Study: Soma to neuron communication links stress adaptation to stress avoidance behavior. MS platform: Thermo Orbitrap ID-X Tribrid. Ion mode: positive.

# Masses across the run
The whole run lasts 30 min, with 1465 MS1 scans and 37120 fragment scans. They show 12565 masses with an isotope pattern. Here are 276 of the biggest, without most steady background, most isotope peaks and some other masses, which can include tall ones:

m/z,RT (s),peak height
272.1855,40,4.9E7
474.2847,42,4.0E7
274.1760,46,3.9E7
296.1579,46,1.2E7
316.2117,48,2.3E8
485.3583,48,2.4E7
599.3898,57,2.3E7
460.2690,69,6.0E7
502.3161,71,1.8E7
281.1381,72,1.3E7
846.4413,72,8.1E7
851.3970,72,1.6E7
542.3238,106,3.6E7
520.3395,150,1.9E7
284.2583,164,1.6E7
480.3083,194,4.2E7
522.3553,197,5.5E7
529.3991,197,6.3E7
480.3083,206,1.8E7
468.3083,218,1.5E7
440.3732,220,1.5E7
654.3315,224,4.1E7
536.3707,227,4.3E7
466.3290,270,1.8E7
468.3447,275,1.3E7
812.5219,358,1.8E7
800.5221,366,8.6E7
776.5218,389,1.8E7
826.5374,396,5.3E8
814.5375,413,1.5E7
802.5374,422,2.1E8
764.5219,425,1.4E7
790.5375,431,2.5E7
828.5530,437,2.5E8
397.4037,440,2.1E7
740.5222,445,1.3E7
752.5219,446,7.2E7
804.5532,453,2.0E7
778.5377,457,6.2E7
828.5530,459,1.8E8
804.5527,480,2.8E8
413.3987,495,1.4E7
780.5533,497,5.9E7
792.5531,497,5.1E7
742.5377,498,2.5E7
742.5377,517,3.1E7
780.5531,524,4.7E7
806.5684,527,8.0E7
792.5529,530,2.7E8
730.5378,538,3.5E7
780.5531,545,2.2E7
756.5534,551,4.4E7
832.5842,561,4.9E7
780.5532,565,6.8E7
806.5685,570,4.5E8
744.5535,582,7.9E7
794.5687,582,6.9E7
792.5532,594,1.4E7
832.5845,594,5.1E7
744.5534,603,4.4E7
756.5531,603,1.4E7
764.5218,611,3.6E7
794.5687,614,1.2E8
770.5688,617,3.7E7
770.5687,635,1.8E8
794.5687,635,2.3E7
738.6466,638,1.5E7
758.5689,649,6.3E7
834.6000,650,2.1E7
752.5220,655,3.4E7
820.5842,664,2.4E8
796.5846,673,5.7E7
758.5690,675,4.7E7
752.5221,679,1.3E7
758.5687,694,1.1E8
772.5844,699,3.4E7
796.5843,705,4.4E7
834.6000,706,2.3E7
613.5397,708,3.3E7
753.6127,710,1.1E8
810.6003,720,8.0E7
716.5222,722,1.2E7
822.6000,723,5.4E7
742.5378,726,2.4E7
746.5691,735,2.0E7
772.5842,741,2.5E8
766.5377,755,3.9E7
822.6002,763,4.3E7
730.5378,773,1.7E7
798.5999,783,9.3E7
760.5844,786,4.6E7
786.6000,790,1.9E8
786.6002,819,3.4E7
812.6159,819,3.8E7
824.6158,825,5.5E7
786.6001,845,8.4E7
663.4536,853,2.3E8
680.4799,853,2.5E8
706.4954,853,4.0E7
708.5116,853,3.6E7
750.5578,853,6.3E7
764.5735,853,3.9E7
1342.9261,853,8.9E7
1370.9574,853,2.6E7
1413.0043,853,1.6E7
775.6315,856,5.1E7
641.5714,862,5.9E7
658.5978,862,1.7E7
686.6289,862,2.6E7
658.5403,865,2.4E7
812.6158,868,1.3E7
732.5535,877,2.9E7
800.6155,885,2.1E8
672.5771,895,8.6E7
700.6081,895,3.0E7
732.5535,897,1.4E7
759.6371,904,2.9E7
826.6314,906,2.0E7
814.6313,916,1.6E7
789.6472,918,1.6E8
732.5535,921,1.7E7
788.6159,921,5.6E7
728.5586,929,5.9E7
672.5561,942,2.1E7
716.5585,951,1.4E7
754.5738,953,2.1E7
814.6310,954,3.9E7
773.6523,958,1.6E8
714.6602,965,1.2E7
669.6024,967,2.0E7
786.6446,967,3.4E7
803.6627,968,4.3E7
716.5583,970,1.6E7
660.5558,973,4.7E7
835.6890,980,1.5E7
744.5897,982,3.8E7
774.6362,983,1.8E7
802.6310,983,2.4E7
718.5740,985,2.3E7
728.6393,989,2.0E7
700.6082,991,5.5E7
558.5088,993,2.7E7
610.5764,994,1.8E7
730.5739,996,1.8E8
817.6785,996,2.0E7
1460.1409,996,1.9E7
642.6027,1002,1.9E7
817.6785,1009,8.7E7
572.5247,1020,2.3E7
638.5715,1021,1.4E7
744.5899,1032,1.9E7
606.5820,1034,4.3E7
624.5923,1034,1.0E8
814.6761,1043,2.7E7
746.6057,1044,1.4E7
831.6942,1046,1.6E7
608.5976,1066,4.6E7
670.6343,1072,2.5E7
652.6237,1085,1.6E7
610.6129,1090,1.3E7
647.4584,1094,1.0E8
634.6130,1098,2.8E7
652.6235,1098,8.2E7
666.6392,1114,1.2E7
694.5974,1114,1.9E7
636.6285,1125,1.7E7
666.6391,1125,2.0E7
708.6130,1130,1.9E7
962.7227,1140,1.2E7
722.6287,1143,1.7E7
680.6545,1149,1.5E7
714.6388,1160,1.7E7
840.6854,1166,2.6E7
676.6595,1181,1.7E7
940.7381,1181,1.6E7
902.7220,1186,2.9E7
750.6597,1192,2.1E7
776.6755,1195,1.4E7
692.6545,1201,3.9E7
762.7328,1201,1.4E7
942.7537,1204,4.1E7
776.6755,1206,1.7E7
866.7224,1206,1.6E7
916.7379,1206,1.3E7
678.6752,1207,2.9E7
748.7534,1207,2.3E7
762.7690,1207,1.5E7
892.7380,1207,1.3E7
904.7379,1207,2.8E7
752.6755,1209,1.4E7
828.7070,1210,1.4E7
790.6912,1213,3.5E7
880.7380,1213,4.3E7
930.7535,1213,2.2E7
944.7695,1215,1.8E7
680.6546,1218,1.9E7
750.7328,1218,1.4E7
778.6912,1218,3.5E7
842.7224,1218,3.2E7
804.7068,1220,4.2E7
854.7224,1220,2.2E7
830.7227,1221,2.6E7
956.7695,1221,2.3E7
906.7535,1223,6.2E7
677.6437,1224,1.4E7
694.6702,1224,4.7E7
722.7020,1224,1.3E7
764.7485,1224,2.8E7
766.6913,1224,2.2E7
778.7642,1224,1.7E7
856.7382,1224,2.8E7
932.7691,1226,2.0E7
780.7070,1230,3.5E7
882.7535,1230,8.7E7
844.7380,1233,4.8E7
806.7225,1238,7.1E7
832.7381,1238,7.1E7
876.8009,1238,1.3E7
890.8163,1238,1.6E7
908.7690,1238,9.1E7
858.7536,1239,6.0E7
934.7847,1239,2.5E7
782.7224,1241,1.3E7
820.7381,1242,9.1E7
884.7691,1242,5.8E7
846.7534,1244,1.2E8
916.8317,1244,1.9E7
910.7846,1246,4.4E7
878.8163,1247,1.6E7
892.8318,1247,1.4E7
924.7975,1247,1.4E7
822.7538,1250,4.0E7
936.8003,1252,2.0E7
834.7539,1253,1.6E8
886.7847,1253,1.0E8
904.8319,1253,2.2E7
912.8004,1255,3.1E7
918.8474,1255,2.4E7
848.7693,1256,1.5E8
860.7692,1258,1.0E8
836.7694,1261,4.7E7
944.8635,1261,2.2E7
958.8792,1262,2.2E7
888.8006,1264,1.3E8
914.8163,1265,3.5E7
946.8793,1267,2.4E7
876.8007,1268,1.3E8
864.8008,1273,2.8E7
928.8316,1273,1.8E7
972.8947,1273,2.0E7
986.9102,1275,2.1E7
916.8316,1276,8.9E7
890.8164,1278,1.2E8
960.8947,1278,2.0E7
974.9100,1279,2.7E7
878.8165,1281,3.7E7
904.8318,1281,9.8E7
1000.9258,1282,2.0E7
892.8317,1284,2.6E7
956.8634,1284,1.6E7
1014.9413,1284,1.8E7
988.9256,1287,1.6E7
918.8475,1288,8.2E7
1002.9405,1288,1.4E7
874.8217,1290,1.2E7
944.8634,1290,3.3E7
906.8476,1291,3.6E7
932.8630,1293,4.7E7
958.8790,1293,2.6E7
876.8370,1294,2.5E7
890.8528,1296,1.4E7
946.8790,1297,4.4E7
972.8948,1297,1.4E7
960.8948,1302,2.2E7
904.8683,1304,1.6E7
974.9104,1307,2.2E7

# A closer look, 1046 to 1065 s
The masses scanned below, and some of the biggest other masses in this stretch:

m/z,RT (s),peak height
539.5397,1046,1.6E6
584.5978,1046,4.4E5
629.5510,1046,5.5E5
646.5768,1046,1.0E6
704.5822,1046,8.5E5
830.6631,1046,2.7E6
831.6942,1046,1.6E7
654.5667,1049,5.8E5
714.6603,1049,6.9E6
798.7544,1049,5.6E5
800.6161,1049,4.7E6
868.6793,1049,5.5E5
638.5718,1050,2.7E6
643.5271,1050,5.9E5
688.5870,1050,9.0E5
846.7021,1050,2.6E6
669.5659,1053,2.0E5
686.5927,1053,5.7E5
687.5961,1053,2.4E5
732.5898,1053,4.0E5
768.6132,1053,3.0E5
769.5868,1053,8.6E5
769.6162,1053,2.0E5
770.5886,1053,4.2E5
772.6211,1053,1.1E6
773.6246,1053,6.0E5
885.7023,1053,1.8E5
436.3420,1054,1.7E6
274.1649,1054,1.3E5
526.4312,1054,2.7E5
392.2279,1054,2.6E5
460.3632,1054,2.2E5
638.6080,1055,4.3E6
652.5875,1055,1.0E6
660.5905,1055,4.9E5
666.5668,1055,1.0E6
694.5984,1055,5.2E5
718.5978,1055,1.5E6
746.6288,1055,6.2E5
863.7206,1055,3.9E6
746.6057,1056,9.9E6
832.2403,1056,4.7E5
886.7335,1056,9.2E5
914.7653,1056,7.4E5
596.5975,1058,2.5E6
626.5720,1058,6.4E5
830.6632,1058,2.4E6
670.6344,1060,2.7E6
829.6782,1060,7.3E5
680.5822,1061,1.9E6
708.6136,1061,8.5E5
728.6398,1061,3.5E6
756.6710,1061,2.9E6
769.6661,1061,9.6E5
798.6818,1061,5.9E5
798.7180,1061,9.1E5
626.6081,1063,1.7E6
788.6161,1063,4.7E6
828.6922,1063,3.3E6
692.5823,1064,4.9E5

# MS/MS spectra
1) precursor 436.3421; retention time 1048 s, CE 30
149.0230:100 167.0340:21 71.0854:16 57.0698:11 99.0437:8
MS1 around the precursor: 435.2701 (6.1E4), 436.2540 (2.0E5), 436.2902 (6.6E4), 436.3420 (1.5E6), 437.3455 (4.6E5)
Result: Likely formula C26H42O4 ([M+NH4]+, ion C26H46NO4+). (p = 0.93). Likely class: Benzene and substituted derivatives.
Possible structures for C26H42O4 [M+NH4]+ (probability): Dinonyl phthalate, CCCCCCCCCOC(=O)c1ccccc1C(=O)OCCCCCCCCC (0.11); Octyl decyl phthalate, CCCCCCCCCCOC(=O)c1ccccc1C(=O)OCCCCCCCC (0.05); 1-O-heptyl 2-O-undecyl benzene-1,2-dicarboxylate, CCCCCCCCCCCOC(=O)c1ccccc1C(=O)OCCCCCCC (0.04); bis(2-ethylheptyl) benzene-1,2-dicarboxylate, CCCCCC(CC)COC(=O)c1ccccc1C(=O)OCC(CC)CCCCC (0.03); not listed (0.77)
Peak assignments: 57.0698 C4H9+; 71.0854 C5H11+; 99.0437 C5H7O2+; 149.0230 C8H5O3+; 167.0340 C8H7O4+

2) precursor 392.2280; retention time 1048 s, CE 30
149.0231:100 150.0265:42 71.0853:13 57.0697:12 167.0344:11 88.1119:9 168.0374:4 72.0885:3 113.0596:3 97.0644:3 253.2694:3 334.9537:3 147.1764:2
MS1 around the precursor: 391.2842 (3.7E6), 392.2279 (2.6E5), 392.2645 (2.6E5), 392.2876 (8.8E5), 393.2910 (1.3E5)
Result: Tentative composition C18H34NO8+. The call may need more than this one scan. (p = 0.71) The spectrum may be mixed.
Peak assignments: 57.0697 C4H9+; 71.0853 C5H11+; 149.0231 C8H5O3+; 167.0344 C8H7O4+

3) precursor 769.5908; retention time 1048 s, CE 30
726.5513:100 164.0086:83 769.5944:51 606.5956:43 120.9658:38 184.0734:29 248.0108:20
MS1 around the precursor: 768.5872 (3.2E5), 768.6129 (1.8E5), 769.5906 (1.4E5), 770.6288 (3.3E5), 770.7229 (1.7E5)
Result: Probably PE O-37:1, C42H84NO7P, as [M+Na]+. What was isolated is the M+1 isotope of that ion. (p = 0.82) The spectrum may be mixed.

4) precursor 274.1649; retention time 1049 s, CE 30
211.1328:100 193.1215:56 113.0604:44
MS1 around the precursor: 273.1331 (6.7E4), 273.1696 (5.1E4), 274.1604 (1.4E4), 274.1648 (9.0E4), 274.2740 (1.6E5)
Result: Tentative composition C13H24NO5+. (p = 0.52) The spectrum may be mixed.
Possible structures for C13H20O5 [M+NH4]+ (probability): CC12CCCC(OC=O)C1(O)CC(C(=O)O)CC2 (0.16); not listed (0.84)
Peak assignments: 113.0604 C6H9O2+; 193.1215 C12H17O2+; 211.1328 C12H19O3+ (loss of CH5NO2)

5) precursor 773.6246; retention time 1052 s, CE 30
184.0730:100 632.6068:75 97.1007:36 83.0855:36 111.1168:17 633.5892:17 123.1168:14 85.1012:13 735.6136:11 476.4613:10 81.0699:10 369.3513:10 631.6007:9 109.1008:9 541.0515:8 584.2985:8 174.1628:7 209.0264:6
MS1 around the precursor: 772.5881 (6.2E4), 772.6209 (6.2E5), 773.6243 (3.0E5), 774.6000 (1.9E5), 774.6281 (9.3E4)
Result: Tentative composition C44H87NO7P+. (p = 0.88) Likely class: Glycerophospholipids. What was isolated is the M+1 isotope of that ion.

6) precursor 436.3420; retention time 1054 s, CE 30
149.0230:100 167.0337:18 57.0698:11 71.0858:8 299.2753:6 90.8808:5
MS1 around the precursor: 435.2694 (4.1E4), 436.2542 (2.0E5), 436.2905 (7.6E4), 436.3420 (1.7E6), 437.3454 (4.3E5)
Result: Likely formula C26H42O4 ([M+NH4]+, ion C26H46NO4+). (p = 0.92). Likely class: Benzene and substituted derivatives.
Possible structures for C26H42O4 [M+NH4]+ (probability): Dinonyl phthalate, CCCCCCCCCOC(=O)c1ccccc1C(=O)OCCCCCCCCC (0.11); Octyl decyl phthalate, CCCCCCCCCCOC(=O)c1ccccc1C(=O)OCCCCCCCC (0.05); 1-O-heptyl 2-O-undecyl benzene-1,2-dicarboxylate, CCCCCCCCCCCOC(=O)c1ccccc1C(=O)OCCCCCCC (0.04); bis(2-ethylheptyl) benzene-1,2-dicarboxylate, CCCCCC(CC)COC(=O)c1ccccc1C(=O)OCC(CC)CCCCC (0.03); not listed (0.77)
Peak assignments: 57.0698 C4H9+; 71.0858 C5H11+; 149.0230 C8H5O3+; 167.0337 C8H7O4+

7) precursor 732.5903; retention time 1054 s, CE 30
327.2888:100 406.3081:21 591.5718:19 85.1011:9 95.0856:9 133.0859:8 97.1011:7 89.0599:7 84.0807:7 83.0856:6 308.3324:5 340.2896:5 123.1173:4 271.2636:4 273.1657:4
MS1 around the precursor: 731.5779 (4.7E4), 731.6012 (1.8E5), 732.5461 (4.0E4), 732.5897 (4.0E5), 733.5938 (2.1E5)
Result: Probably PE O-36:1, C41H82NO7P, as [M+H]+. (p = 0.73).
Peak assignments: 83.0856 C6H11+; 84.0807 C5H10N+; 85.1011 C6H13+; 95.0856 C7H11+; 97.1011 C7H13+; 123.1173 C9H15+; 327.2888 C20H39O3+; 406.3081 C21H45NO4P+

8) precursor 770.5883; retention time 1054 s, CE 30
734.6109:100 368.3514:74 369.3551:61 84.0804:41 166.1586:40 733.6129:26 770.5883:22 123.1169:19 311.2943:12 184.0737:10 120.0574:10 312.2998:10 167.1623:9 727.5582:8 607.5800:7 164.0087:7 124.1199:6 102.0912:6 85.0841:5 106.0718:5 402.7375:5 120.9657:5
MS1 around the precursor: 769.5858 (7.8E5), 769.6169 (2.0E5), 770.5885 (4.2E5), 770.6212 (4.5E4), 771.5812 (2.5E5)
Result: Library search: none. Formula: undetermined. Mass differences fit HCl to 734.6109. Low-mass fragments fit 166.1586 C11H20N+, 123.1169 C9H15+, 102.0912 C5H12NO+, 84.0804 C5H10N+. Possible markers: 84.0804 (lysine or pipecolate immonium).

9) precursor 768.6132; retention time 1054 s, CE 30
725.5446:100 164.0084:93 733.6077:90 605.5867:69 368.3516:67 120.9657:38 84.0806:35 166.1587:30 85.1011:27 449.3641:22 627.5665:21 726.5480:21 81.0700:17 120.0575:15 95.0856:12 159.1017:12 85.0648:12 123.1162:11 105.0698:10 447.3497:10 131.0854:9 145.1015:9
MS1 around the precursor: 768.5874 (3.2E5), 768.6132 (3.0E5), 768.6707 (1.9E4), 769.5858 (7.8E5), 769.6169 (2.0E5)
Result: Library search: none. Formula: undetermined. Low-mass fragments fit 166.1587 C11H20N+, 131.0854 C10H11+, 123.1162 C9H15+, 105.0698 C8H9+, 95.0856 C7H11+, 85.1011 C6H13+, 85.0648 C5H9O+, 84.0806 C5H10N+, 81.0700 C6H9+. Possible markers: 84.0806 (lysine or pipecolate immonium). The spectrum may be mixed.

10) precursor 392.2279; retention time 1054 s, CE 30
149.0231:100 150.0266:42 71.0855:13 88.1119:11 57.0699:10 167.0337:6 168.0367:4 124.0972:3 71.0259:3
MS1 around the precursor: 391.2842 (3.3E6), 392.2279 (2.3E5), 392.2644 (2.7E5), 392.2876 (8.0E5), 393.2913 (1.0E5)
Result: Tentative composition C18H34NO8+. The call may need more than this one scan. (p = 0.73) The spectrum may be mixed.
Peak assignments: 57.0699 C4H9+; 71.0855 C5H11+; 149.0231 C8H5O3+; 167.0337 C8H7O4+

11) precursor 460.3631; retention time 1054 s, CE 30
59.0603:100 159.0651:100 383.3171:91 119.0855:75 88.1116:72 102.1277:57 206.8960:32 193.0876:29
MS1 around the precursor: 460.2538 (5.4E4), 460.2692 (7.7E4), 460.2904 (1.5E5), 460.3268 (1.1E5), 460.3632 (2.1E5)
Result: Tentative composition C25H50NO6+. (p = 0.80) The spectrum may be mixed.
Peak assignments: 119.0855 C9H11+; 159.0651 C7H11O4+

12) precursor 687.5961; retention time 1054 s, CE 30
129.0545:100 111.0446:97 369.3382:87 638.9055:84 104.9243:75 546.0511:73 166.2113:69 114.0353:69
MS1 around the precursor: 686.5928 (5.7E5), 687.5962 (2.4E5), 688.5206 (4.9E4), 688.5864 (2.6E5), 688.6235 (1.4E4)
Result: The ion is C40H80NO7+. What was isolated is the M+1 isotope of that ion.

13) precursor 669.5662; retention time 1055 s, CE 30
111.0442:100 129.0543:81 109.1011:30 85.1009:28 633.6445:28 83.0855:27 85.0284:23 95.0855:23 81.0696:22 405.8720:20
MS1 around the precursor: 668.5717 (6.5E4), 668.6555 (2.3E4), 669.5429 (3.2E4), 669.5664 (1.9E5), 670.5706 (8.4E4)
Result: Likely formula C40H76O7 ([M+H]+, ion C40H77O7+). (p = 0.94).
Peak assignments: 81.0696 C6H9+; 83.0855 C6H11+; 85.0284 C4H5O2+; 85.1009 C6H13+; 95.0855 C7H11+; 109.1011 C8H13+; 111.0442 C6H7O2+; 129.0543 C6H9O3+

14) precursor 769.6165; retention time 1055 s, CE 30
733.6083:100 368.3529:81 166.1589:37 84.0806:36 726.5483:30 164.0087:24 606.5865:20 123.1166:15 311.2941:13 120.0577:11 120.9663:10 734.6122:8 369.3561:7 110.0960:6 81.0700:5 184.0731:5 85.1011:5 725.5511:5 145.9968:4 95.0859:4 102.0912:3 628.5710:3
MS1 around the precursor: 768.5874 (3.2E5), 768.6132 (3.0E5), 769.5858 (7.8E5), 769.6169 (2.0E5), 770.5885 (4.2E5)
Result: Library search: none. Formula: undetermined. Low-mass fragments fit 166.1589 C11H20N+, 123.1166 C9H15+, 110.0960 C7H12N+, 84.0806 C5H10N+, 81.0700 C6H9+. Possible markers: 84.0806 (lysine or pipecolate immonium). The spectrum may be mixed.

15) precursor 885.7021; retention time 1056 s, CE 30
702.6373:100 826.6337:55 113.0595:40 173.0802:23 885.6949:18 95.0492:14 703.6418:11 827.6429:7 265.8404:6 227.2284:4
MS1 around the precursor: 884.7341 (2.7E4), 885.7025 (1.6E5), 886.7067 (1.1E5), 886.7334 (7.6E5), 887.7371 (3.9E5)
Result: Likely formula C48H99N2O8P ([M+Na]+, ion C48H99N2NaO8P+). (p = 0.82).
Peak assignments: 95.0492 C6H7O+; 113.0595 C6H9O2+; 885.6949 precursor

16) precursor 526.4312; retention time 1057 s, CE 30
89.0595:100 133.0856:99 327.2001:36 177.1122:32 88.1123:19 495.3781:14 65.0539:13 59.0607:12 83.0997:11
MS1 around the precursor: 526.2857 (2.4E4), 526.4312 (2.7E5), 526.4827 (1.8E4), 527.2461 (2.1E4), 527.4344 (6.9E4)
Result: Likely formula C27H56O8 ([M+NH4]+, ion C27H60NO8+). (p = 0.96). Likely class: Organooxygen compounds.
Possible structures for C27H56O8 [M+NH4]+ (probability): CCCCCCCCCCCCCOCCOCCOCCOCCOCCOCCOCCO (0.19); CCCCCCCCCCCC(C)OCCOCCOCCOCCOCCOCCOCCO (in silico) (0.10); not listed (0.71)
Peak assignments: 327.2001 C14H31O8+

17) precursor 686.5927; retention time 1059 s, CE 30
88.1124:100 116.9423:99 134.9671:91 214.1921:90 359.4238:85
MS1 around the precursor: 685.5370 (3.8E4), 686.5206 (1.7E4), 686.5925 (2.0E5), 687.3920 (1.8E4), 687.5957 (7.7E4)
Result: The ion is C40H80NO7+. This scan alone may not settle the call.

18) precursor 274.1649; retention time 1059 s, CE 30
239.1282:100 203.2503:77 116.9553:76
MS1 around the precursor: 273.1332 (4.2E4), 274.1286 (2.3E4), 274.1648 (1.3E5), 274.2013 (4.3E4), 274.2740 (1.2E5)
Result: The ion is C13H24NO5+. This scan alone may not settle the call. The spectrum may be mixed.

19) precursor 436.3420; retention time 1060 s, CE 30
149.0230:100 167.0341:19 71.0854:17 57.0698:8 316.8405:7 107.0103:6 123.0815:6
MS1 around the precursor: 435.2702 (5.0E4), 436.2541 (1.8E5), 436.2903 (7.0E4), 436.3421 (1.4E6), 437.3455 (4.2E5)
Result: Likely formula C26H42O4 ([M+NH4]+, ion C26H46NO4+). (p = 0.92). Likely class: Benzene and substituted derivatives.
Possible structures for C26H42O4 [M+NH4]+ (probability): Dinonyl phthalate, CCCCCCCCCOC(=O)c1ccccc1C(=O)OCCCCCCCCC (0.11); Octyl decyl phthalate, CCCCCCCCCCOC(=O)c1ccccc1C(=O)OCCCCCCCC (0.05); 1-O-heptyl 2-O-undecyl benzene-1,2-dicarboxylate, CCCCCCCCCCCOC(=O)c1ccccc1C(=O)OCCCCCCC (0.04); bis(2-ethylheptyl) benzene-1,2-dicarboxylate, CCCCCC(CC)COC(=O)c1ccccc1C(=O)OCC(CC)CCCCC (0.03); not listed (0.77)
Peak assignments: 57.0698 C4H9+; 71.0854 C5H11+; 149.0230 C8H5O3+; 167.0341 C8H7O4+

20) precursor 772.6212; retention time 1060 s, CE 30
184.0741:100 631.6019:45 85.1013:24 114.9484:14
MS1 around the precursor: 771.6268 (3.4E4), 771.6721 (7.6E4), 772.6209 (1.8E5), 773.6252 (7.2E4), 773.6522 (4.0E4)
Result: Tentative composition C44H87NO7P+. This scan alone may not settle the call.

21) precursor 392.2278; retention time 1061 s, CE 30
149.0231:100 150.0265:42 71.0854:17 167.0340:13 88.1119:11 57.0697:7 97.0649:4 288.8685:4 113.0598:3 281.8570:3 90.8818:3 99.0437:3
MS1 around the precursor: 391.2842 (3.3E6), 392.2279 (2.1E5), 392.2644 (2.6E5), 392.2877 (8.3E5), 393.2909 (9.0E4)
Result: Tentative composition C18H34NO8+. The call may need more than this one scan. (p = 0.59) The spectrum may be mixed.
Peak assignments: 57.0697 C4H9+; 71.0854 C5H11+; 97.0649 C6H9O+; 149.0231 C8H5O3+; 167.0340 C8H7O4+

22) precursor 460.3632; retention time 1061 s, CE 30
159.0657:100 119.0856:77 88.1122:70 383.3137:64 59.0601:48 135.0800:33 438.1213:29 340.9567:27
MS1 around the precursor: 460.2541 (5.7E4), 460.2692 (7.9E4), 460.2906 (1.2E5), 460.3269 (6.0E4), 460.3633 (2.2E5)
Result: The ion is C25H50NO6+. (p = 0.96).
Peak assignments: 119.0856 C9H11+; 135.0800 C9H11O+; 159.0657 C7H11O4+; 383.3137 C23H43O4+ (loss of C2H7NO2)

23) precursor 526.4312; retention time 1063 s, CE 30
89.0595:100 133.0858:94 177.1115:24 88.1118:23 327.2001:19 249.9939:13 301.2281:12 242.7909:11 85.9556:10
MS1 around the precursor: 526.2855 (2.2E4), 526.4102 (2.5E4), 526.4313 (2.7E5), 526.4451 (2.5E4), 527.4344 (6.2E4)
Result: The ion is C27H60NO8+. (p = 0.99).
Peak assignments: 327.2001 C14H31O8+

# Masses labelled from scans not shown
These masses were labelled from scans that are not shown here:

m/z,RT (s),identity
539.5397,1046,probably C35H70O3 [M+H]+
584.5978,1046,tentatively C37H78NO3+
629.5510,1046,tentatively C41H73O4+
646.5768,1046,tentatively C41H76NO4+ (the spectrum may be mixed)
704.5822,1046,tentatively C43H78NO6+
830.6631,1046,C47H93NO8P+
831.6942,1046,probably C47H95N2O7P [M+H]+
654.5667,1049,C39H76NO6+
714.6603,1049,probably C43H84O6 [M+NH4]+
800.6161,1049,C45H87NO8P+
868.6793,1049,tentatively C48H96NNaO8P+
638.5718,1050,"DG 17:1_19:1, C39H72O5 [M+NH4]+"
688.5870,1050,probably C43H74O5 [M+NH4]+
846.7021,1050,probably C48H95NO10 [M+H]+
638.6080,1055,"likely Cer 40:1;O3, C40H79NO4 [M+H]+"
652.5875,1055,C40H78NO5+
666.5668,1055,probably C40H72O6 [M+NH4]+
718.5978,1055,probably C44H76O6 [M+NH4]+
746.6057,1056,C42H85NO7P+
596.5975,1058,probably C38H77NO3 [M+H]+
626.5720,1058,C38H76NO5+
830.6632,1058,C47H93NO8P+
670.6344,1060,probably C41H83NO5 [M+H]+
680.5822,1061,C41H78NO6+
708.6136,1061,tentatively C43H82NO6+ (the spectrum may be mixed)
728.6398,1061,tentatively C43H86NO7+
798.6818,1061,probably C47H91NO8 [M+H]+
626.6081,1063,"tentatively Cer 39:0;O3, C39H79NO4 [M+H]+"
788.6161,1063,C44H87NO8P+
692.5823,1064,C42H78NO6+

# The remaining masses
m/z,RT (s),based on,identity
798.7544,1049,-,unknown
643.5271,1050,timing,probably [M+Na]+ of the molecule that gives 638.5718 (DG 17:1_19:1)
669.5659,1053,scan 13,probably C40H76O7 [M+H]+
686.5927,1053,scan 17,probably C40H80NO7+
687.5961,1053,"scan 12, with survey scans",probably an isotope peak of 686.5927
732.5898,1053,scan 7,"likely PE O-36:1, C41H82NO7P [M+H]+"
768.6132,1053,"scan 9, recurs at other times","unknown (perhaps background, or a peak's tail)"
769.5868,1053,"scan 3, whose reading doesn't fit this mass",unknown
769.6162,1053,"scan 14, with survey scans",probably an isotope peak of 768.6132
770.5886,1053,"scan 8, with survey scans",probably an isotope peak of 768.5875
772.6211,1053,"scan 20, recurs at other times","tentatively C44H87NO7P+ (perhaps background, or a peak's tail)"
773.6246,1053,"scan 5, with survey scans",probably an isotope peak of 772.6211
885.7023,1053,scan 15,probably C48H99N2O8P [M+Na]+
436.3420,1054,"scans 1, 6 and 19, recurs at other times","probably C26H42O4 [M+NH4]+ (perhaps background, or a peak's tail)"
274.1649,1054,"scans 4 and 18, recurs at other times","tentatively C13H24NO5+ (the spectrum may be mixed) (perhaps background, or a peak's tail)"
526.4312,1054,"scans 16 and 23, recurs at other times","probably C27H56O8 [M+NH4]+ (perhaps background, or a peak's tail)"
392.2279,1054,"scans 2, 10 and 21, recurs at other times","tentatively C18H34NO8+ (the spectrum may be mixed) (perhaps background, or a peak's tail)"
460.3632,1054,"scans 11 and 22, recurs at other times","tentatively C25H50NO6+ (the spectrum may be mixed) (perhaps background, or a peak's tail)"
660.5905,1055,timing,probably [M+Na]+ of the molecule that gives 638.6080 (likely Cer 40:1;O3)
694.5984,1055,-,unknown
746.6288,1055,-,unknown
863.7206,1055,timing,probably [M+H]+ of the molecule that gives 885.7023 (C48H99N2O8P)
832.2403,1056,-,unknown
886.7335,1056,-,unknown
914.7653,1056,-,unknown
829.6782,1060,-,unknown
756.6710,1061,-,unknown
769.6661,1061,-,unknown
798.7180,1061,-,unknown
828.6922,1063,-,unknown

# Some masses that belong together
- At 1050 s, 2 masses probably come from one molecule, DG 17:1_19:1 (C39H72O5): 638.5718 [M+NH4]+ and 643.5271 [M+Na]+.
- At 1053 s, 2 masses probably come from one molecule, C48H99N2O8P: 885.7023 [M+Na]+ and 863.7206 [M+H]+.
- At 1055 s, 2 masses probably come from one molecule, likely Cer 40:1;O3 (C40H79NO4): 638.6080 [M+H]+ and 660.5905 [M+Na]+.